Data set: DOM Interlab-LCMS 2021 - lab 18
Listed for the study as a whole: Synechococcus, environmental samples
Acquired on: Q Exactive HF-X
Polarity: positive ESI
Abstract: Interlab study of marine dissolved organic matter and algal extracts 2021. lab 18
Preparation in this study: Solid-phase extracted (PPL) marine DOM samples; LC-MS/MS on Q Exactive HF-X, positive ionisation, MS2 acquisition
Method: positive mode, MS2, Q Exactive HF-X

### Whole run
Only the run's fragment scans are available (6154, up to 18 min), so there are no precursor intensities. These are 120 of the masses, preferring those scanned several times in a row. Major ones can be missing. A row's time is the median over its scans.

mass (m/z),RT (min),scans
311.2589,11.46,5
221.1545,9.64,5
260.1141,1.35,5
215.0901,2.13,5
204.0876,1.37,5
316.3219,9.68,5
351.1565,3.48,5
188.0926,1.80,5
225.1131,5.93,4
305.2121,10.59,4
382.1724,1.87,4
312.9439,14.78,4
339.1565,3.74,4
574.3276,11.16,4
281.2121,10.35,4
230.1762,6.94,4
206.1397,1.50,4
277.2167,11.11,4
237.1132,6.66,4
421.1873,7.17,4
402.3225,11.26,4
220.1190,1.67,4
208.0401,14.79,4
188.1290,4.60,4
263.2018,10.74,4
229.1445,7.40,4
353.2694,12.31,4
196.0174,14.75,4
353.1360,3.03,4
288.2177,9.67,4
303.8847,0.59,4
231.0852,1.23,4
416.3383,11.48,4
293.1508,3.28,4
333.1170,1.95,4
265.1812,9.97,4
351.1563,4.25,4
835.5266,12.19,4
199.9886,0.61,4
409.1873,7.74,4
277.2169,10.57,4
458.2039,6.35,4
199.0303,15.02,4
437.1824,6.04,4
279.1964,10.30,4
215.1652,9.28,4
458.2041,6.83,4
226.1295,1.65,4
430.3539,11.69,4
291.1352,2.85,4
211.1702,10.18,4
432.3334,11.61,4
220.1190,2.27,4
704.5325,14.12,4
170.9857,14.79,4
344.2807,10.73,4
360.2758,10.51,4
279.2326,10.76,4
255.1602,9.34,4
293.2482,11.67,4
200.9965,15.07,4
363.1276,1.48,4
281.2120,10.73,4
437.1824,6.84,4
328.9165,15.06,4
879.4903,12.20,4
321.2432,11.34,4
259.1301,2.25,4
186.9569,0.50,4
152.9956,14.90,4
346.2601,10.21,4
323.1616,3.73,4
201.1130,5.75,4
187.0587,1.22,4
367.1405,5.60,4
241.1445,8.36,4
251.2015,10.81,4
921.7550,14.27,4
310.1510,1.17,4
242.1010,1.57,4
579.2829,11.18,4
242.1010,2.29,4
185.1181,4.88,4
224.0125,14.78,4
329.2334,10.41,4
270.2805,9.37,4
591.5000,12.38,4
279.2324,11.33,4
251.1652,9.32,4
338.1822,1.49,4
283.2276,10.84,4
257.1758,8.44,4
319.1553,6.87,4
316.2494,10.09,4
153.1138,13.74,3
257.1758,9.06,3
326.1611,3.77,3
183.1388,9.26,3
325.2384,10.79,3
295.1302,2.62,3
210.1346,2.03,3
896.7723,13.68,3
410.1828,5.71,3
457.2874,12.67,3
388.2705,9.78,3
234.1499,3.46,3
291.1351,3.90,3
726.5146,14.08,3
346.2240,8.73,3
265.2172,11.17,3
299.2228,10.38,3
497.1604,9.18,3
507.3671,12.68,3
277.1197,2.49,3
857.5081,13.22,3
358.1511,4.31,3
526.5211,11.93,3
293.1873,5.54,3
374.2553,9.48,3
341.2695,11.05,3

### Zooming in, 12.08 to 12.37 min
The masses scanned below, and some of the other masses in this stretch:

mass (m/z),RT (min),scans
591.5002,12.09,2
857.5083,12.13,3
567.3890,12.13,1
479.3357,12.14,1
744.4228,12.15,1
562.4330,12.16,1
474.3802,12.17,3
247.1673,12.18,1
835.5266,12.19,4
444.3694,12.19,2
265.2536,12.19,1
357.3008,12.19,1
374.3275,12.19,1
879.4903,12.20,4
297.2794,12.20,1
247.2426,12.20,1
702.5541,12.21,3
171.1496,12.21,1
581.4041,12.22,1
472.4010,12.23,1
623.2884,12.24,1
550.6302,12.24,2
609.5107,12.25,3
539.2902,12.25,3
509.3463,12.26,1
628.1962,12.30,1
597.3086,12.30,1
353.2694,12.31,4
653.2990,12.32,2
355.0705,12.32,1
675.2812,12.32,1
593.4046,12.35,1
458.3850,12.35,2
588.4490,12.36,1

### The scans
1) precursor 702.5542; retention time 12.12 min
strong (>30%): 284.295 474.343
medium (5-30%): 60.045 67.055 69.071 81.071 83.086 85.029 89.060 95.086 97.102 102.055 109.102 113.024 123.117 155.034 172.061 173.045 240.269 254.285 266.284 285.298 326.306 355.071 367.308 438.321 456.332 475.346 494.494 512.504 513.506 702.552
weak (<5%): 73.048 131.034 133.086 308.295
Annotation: Best ion formula, uncertain: C39H76NO9+.
Peak assignments:
- 702.552 C39H76NO9+ precursor
- 512.504 C32H66NO3+
- 494.494 C32H64NO2+
- 474.343 C25H48NO7+
- 456.332 C25H46NO6+
- 326.306 C20H40NO2+
- 308.295 C20H38NO+
- 284.295 C18H38NO+
- 266.284 C18H36N+
- 254.285 C17H36N+
- 240.269 C16H34N+
- 173.045 C7H9O5+
- 172.061 C7H10NO4+
- 155.034 C7H7O4+
- 131.034 C5H7O4+
- 123.117 C9H15+
- 113.024 C5H5O3+
- 109.102 C8H13+
- 102.055 C4H8NO2+
- 97.102 C7H13+
- 95.086 C7H11+
- 85.029 C4H5O2+
- 83.086 C6H11+
- 81.071 C6H9+
- 69.071 C5H9+
- 67.055 C5H7+
- 60.045 C2H6NO+

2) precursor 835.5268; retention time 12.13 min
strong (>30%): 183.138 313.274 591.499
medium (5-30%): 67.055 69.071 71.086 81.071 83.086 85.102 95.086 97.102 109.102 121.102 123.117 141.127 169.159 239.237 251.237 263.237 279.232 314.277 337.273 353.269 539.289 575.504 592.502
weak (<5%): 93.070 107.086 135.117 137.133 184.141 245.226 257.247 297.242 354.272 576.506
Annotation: Small ions: 123.117 C9H15+, 109.102 C8H13+, 97.102 C7H13+, 95.086 C7H11+, 85.102 C6H13+, 83.086 C6H11+, 81.071 C6H9+, 71.086 C5H11+, 69.071 C5H9+, 67.055 C5H7+.

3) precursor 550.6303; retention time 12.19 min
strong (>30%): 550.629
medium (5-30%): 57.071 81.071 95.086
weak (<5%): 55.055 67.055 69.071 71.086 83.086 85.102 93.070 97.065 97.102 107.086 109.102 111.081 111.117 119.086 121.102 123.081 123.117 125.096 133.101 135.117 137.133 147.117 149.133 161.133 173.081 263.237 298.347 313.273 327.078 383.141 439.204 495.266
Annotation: Best ion formula, uncertain: C38H80N+.

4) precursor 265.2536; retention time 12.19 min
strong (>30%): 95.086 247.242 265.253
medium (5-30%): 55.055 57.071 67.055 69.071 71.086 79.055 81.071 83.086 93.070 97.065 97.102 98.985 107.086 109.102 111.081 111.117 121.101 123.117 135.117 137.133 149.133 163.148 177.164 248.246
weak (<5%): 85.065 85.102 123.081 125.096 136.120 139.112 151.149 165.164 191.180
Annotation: The ion is C18H33O+. Class: Fatty Acyls.
Peak assignments:
- 265.253 C18H33O+ precursor
- 247.242 C18H31+ (loss of H2O)
- 191.180 C14H23+ (loss of C4H10O)
- 177.164 C13H21+ (loss of C5H12O)
- 165.164 C12H21+
- 163.148 C12H19+
- 151.149 C11H19+
- 149.133 C11H17+
- 139.112 C9H15O+
- 137.133 C10H17+
- 135.117 C10H15+
- 125.096 C8H13O+
- 123.117 C9H15+
- 123.081 C8H11O+
- 111.117 C8H15+
- 111.081 C7H11O+
- 109.102 C8H13+
- 107.086 C8H11+
- 97.102 C7H13+
- 97.065 C6H9O+
- 95.086 C7H11+
- 93.070 C7H9+
- 85.102 C6H13+
- 85.065 C5H9O+
- 83.086 C6H11+
- 81.071 C6H9+
- 79.055 C6H7+
- 71.086 C5H11+
- 69.071 C5H9+
- 67.055 C5H7+
- 57.071 C4H9+
- 55.055 C4H7+

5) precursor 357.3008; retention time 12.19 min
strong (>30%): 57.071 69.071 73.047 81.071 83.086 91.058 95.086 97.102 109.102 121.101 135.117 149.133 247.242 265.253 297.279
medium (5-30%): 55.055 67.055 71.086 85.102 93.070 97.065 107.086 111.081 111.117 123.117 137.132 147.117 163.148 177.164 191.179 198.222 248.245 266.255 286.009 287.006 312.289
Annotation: Likely formula C21H40O4 ([M+H]+, ion C21H41O4+).
Peak assignments:
- 297.279 C19H37O2+ (loss of C2H4O2)
- 265.253 C18H33O+ (loss of C3H8O3)
- 247.242 C18H31+
- 191.179 C14H23+
- 177.164 C13H21+
- 163.148 C12H19+
- 149.133 C11H17+
- 147.117 C11H15+
- 137.132 C10H17+
- 135.117 C10H15+
- 123.117 C9H15+
- 111.117 C8H15+
- 111.081 C7H11O+
- 109.102 C8H13+
- 107.086 C8H11+
- 97.102 C7H13+
- 97.065 C6H9O+
- 95.086 C7H11+
- 93.070 C7H9+
- 85.102 C6H13+
- 83.086 C6H11+
- 81.071 C6H9+
- 71.086 C5H11+
- 69.071 C5H9+
- 67.055 C5H7+
- 57.071 C4H9+
- 55.055 C4H7+

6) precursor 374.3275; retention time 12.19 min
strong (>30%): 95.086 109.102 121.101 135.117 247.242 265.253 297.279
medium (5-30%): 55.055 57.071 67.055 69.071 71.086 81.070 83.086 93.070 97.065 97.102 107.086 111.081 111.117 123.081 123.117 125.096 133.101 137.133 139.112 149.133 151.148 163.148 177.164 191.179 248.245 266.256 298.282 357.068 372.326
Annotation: Elutes with scan 5, and together they fit one molecule, C21H40O4, as [M+H]+ there and [M+NH4]+ here. So this ion is probably C21H44NO4+.
Peak assignments:
- 297.279 C19H37O2+ (loss of C2H7NO2)
- 265.253 C18H33O+
- 247.242 C18H31+
- 191.179 C14H23+
- 177.164 C13H21+
- 163.148 C12H19+
- 151.148 C11H19+
- 149.133 C11H17+
- 139.112 C9H15O+
- 137.133 C10H17+
- 135.117 C10H15+
- 133.101 C10H13+
- 125.096 C8H13O+
- 123.117 C9H15+
- 123.081 C8H11O+
- 111.117 C8H15+
- 111.081 C7H11O+
- 109.102 C8H13+
- 107.086 C8H11+
- 97.102 C7H13+
- 97.065 C6H9O+
- 95.086 C7H11+
- 93.070 C7H9+
- 83.086 C6H11+
- 81.070 C6H9+
- 71.086 C5H11+
- 69.071 C5H9+
- 67.055 C5H7+
- 57.071 C4H9+
- 55.055 C4H7+

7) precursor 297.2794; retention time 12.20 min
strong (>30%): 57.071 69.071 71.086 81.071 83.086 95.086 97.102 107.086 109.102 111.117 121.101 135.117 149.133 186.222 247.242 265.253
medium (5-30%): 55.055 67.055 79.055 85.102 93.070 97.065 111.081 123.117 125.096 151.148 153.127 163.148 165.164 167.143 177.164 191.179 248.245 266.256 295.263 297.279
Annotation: Likely formula C19H36O2 ([M+H]+, ion C19H37O2+).
Peak assignments:
- 297.279 C19H37O2+ precursor
- 265.253 C18H33O+ (loss of CH4O)
- 247.242 C18H31+
- 167.143 C11H19O+
- 165.164 C12H21+
- 163.148 C12H19+
- 153.127 C10H17O+
- 151.148 C11H19+
- 149.133 C11H17+
- 135.117 C10H15+
- 125.096 C8H13O+
- 123.117 C9H15+
- 111.117 C8H15+
- 111.081 C7H11O+
- 109.102 C8H13+
- 107.086 C8H11+
- 97.102 C7H13+
- 97.065 C6H9O+
- 95.086 C7H11+
- 93.070 C7H9+
- 85.102 C6H13+
- 83.086 C6H11+
- 81.071 C6H9+
- 79.055 C6H7+
- 71.086 C5H11+
- 69.071 C5H9+
- 67.055 C5H7+
- 57.071 C4H9+
- 55.055 C4H7+

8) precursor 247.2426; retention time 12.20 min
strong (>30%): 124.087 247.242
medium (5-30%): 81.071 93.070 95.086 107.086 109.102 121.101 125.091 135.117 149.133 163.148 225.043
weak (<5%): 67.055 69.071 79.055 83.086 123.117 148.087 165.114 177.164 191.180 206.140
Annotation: Best ion formula, uncertain: C18H31+. This scan alone may not settle the call. Some main peaks are unassigned, so the spectrum may be mixed.

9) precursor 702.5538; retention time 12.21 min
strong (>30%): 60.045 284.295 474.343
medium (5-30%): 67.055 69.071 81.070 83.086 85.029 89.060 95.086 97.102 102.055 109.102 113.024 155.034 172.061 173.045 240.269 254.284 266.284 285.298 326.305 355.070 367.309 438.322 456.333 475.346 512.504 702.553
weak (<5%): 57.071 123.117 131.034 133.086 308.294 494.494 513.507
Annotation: Best ion formula, uncertain: C39H76NO9+.
Peak assignments:
- 702.553 C39H76NO9+ precursor
- 512.504 C32H66NO3+
- 494.494 C32H64NO2+
- 474.343 C25H48NO7+
- 456.333 C25H46NO6+
- 326.305 C20H40NO2+
- 284.295 C18H38NO+
- 266.284 C18H36N+
- 254.284 C17H36N+
- 240.269 C16H34N+
- 173.045 C7H9O5+
- 172.061 C7H10NO4+
- 155.034 C7H7O4+
- 131.034 C5H7O4+
- 113.024 C5H5O3+
- 109.102 C8H13+
- 102.055 C4H8NO2+
- 97.102 C7H13+
- 95.086 C7H11+
- 85.029 C4H5O2+
- 83.086 C6H11+
- 81.070 C6H9+
- 69.071 C5H9+
- 67.055 C5H7+
- 60.045 C2H6NO+
- 57.071 C4H9+

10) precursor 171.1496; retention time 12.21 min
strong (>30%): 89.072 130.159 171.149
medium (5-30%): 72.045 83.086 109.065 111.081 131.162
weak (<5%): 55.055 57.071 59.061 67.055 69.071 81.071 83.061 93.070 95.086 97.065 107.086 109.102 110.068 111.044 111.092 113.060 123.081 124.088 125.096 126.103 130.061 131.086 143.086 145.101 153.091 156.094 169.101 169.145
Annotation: Likely formula C9H18N2O ([M+H]+, ion C9H19N2O+).
Peak assignments:
- 171.149 C9H19N2O+ precursor
- 111.092 C6H11N2+ (loss of C3H8O)
- 111.081 C7H11O+ (loss of C2H8N2)
- 109.102 C8H13+ (loss of CH6N2O)
- 95.086 C7H11+ (loss of C2H8N2O)
- 89.072 C3H9N2O+ (loss of C6H10)
- 83.086 C6H11+ (loss of C3H8N2O)
- 81.071 C6H9+ (loss of C3H10N2O)
- 72.045 C3H6NO+ (loss of C6H13N)

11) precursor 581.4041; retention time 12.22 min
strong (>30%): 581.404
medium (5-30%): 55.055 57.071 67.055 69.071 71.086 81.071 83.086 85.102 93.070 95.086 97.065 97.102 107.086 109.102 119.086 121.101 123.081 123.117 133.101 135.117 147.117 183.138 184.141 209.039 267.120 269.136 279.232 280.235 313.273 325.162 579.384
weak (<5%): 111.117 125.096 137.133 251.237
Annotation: Small ions: 147.117 C11H15+, 137.133 C10H17+, 135.117 C10H15+, 133.101 C10H13+, 123.117 C9H15+, 119.086 C9H11+, 111.117 C8H15+, 109.102 C8H13+, 107.086 C8H11+, 97.102 C7H13+, 97.065 C6H9O+, 95.086 C7H11+, 93.070 C7H9+, 85.102 C6H13+, 83.086 C6H11+, 81.071 C6H9+, 71.086 C5H11+, 69.071 C5H9+, 67.055 C5H7+, 57.071 C4H9+, 55.055 C4H7+.

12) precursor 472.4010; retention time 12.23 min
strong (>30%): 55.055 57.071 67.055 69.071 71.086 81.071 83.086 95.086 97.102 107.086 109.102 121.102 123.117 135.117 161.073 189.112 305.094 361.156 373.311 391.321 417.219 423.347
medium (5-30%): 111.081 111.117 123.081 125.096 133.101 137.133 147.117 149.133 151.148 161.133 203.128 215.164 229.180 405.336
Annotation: Likely formula C27H50O5 ([M+NH4]+, ion C27H54NO5+).
Peak assignments:
- 423.347 C26H47O4+
- 405.336 C26H45O3+
- 391.321 C25H43O3+
- 373.311 C25H41O2+
- 229.180 C13H25O3+
- 215.164 C12H23O3+
- 203.128 C10H19O4+
- 189.112 C9H17O4+
- 161.133 C12H17+
- 151.148 C11H19+
- 149.133 C11H17+
- 147.117 C11H15+
- 137.133 C10H17+
- 135.117 C10H15+
- 133.101 C10H13+
- 125.096 C8H13O+
- 123.117 C9H15+
- 123.081 C8H11O+
- 111.117 C8H15+
- 111.081 C7H11O+
- 109.102 C8H13+
- 107.086 C8H11+
- 97.102 C7H13+
- 95.086 C7H11+
- 83.086 C6H11+
- 81.071 C6H9+
- 71.086 C5H11+
- 69.071 C5H9+
- 67.055 C5H7+
- 57.071 C4H9+
- 55.055 C4H7+

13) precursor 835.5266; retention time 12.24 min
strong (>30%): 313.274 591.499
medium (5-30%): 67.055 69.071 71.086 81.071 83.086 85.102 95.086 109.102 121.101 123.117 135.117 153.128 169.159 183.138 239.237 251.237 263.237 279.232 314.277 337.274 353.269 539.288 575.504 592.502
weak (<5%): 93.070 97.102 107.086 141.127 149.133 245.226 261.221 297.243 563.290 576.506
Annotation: Small ions: 135.117 C10H15+, 123.117 C9H15+, 109.102 C8H13+, 95.086 C7H11+, 85.102 C6H13+, 83.086 C6H11+, 81.071 C6H9+, 71.086 C5H11+, 69.071 C5H9+, 67.055 C5H7+.

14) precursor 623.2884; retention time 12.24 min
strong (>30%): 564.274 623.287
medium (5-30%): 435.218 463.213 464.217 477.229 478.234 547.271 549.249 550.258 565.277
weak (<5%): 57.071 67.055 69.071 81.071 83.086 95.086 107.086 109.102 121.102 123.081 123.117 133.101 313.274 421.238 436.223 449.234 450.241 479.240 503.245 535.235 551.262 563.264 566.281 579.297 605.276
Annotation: Best ion formula, uncertain: C36H39N4O6+.

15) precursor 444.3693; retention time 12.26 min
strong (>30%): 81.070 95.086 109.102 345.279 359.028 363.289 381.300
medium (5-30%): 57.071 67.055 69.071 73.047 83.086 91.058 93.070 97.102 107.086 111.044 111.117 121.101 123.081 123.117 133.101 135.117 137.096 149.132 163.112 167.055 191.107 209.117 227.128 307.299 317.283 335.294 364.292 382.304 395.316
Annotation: Likely formula C25H46O5 ([M+NH4]+, ion C25H50NO5+).
Peak assignments:
- 395.316 C24H43O4+
- 381.300 C23H41O4+
- 363.289 C23H39O3+
- 345.279 C23H37O2+
- 335.294 C22H39O2+
- 317.283 C22H37O+
- 307.299 C21H39O+
- 227.128 C12H19O4+
- 209.117 C12H17O3+
- 191.107 C12H15O2+
- 163.112 C11H15O+
- 149.132 C11H17+
- 137.096 C9H13O+
- 135.117 C10H15+
- 133.101 C10H13+
- 123.117 C9H15+
- 123.081 C8H11O+
- 111.117 C8H15+
- 111.044 C6H7O2+
- 109.102 C8H13+
- 107.086 C8H11+
- 97.102 C7H13+
- 95.086 C7H11+
- 93.070 C7H9+
- 83.086 C6H11+
- 81.070 C6H9+
- 69.071 C5H9+
- 67.055 C5H7+
- 57.071 C4H9+

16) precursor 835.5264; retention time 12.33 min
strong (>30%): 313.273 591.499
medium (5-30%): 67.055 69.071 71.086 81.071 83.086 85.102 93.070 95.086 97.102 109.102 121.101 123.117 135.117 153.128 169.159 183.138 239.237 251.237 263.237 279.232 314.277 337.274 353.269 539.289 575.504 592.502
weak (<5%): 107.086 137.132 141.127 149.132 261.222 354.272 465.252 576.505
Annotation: Small ions: 135.117 C10H15+, 123.117 C9H15+, 109.102 C8H13+, 97.102 C7H13+, 95.086 C7H11+, 93.070 C7H9+, 85.102 C6H13+, 83.086 C6H11+, 81.071 C6H9+, 71.086 C5H11+, 69.071 C5H9+, 67.055 C5H7+.

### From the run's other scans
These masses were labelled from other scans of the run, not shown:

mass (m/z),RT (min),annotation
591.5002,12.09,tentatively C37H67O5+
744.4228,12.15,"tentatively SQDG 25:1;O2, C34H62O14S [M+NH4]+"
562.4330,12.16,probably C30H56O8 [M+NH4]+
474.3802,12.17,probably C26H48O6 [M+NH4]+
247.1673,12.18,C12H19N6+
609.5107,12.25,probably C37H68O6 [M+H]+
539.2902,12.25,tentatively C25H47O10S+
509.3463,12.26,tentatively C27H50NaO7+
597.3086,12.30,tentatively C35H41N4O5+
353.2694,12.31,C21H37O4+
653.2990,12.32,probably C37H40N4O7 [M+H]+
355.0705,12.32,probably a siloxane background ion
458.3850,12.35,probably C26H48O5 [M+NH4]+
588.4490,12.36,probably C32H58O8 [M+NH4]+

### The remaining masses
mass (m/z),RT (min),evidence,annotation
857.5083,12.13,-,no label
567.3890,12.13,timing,probably [M+Na]+ of the molecule that gives 562.4330 (C30H56O8)
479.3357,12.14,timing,probably [M+Na]+ of the molecule that gives 474.3802 (C26H48O6)
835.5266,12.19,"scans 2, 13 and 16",no label
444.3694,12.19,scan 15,probably C25H46O5 [M+NH4]+
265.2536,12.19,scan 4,C18H33O+
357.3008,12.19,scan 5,probably C21H40O4 [M+H]+
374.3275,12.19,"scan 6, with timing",probably [M+NH4]+ of the molecule that gives 357.3008 (C21H40O4)
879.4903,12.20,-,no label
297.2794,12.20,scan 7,probably C19H36O2 [M+H]+
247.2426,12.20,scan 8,tentatively C18H31+ (the spectrum may be mixed)
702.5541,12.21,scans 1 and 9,tentatively C39H76NO9+
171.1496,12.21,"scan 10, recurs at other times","probably C9H18N2O [M+H]+ (perhaps background, or a peak's tail)"
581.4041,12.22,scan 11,no label
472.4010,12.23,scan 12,probably C27H50O5 [M+NH4]+
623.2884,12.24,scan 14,tentatively C36H39N4O6+
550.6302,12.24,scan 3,tentatively C38H80N+
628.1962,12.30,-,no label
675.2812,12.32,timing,probably [M+Na]+ of the molecule that gives 653.2990 (C37H40N4O7)
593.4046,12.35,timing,probably [M+Na]+ of the molecule that gives 588.4490 (C32H58O8)

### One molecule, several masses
- At 12.16 min, 2 masses probably come from one molecule, C30H56O8: 562.4330 [M+NH4]+ and 567.3890 [M+Na]+.
- At 12.17 min, 2 masses probably come from one molecule, C26H48O6: 474.3802 [M+NH4]+ and 479.3357 [M+Na]+.
- At 12.19 min, 2 masses probably come from one molecule, C21H40O4: 357.3008 [M+H]+ and 374.3275 [M+NH4]+.
- At 12.32 min, 2 masses probably come from one molecule, C37H40N4O7: 653.2990 [M+H]+ and 675.2812 [M+Na]+.
- At 12.36 min, 2 masses probably come from one molecule, C32H58O8: 588.4490 [M+NH4]+ and 593.4046 [M+Na]+.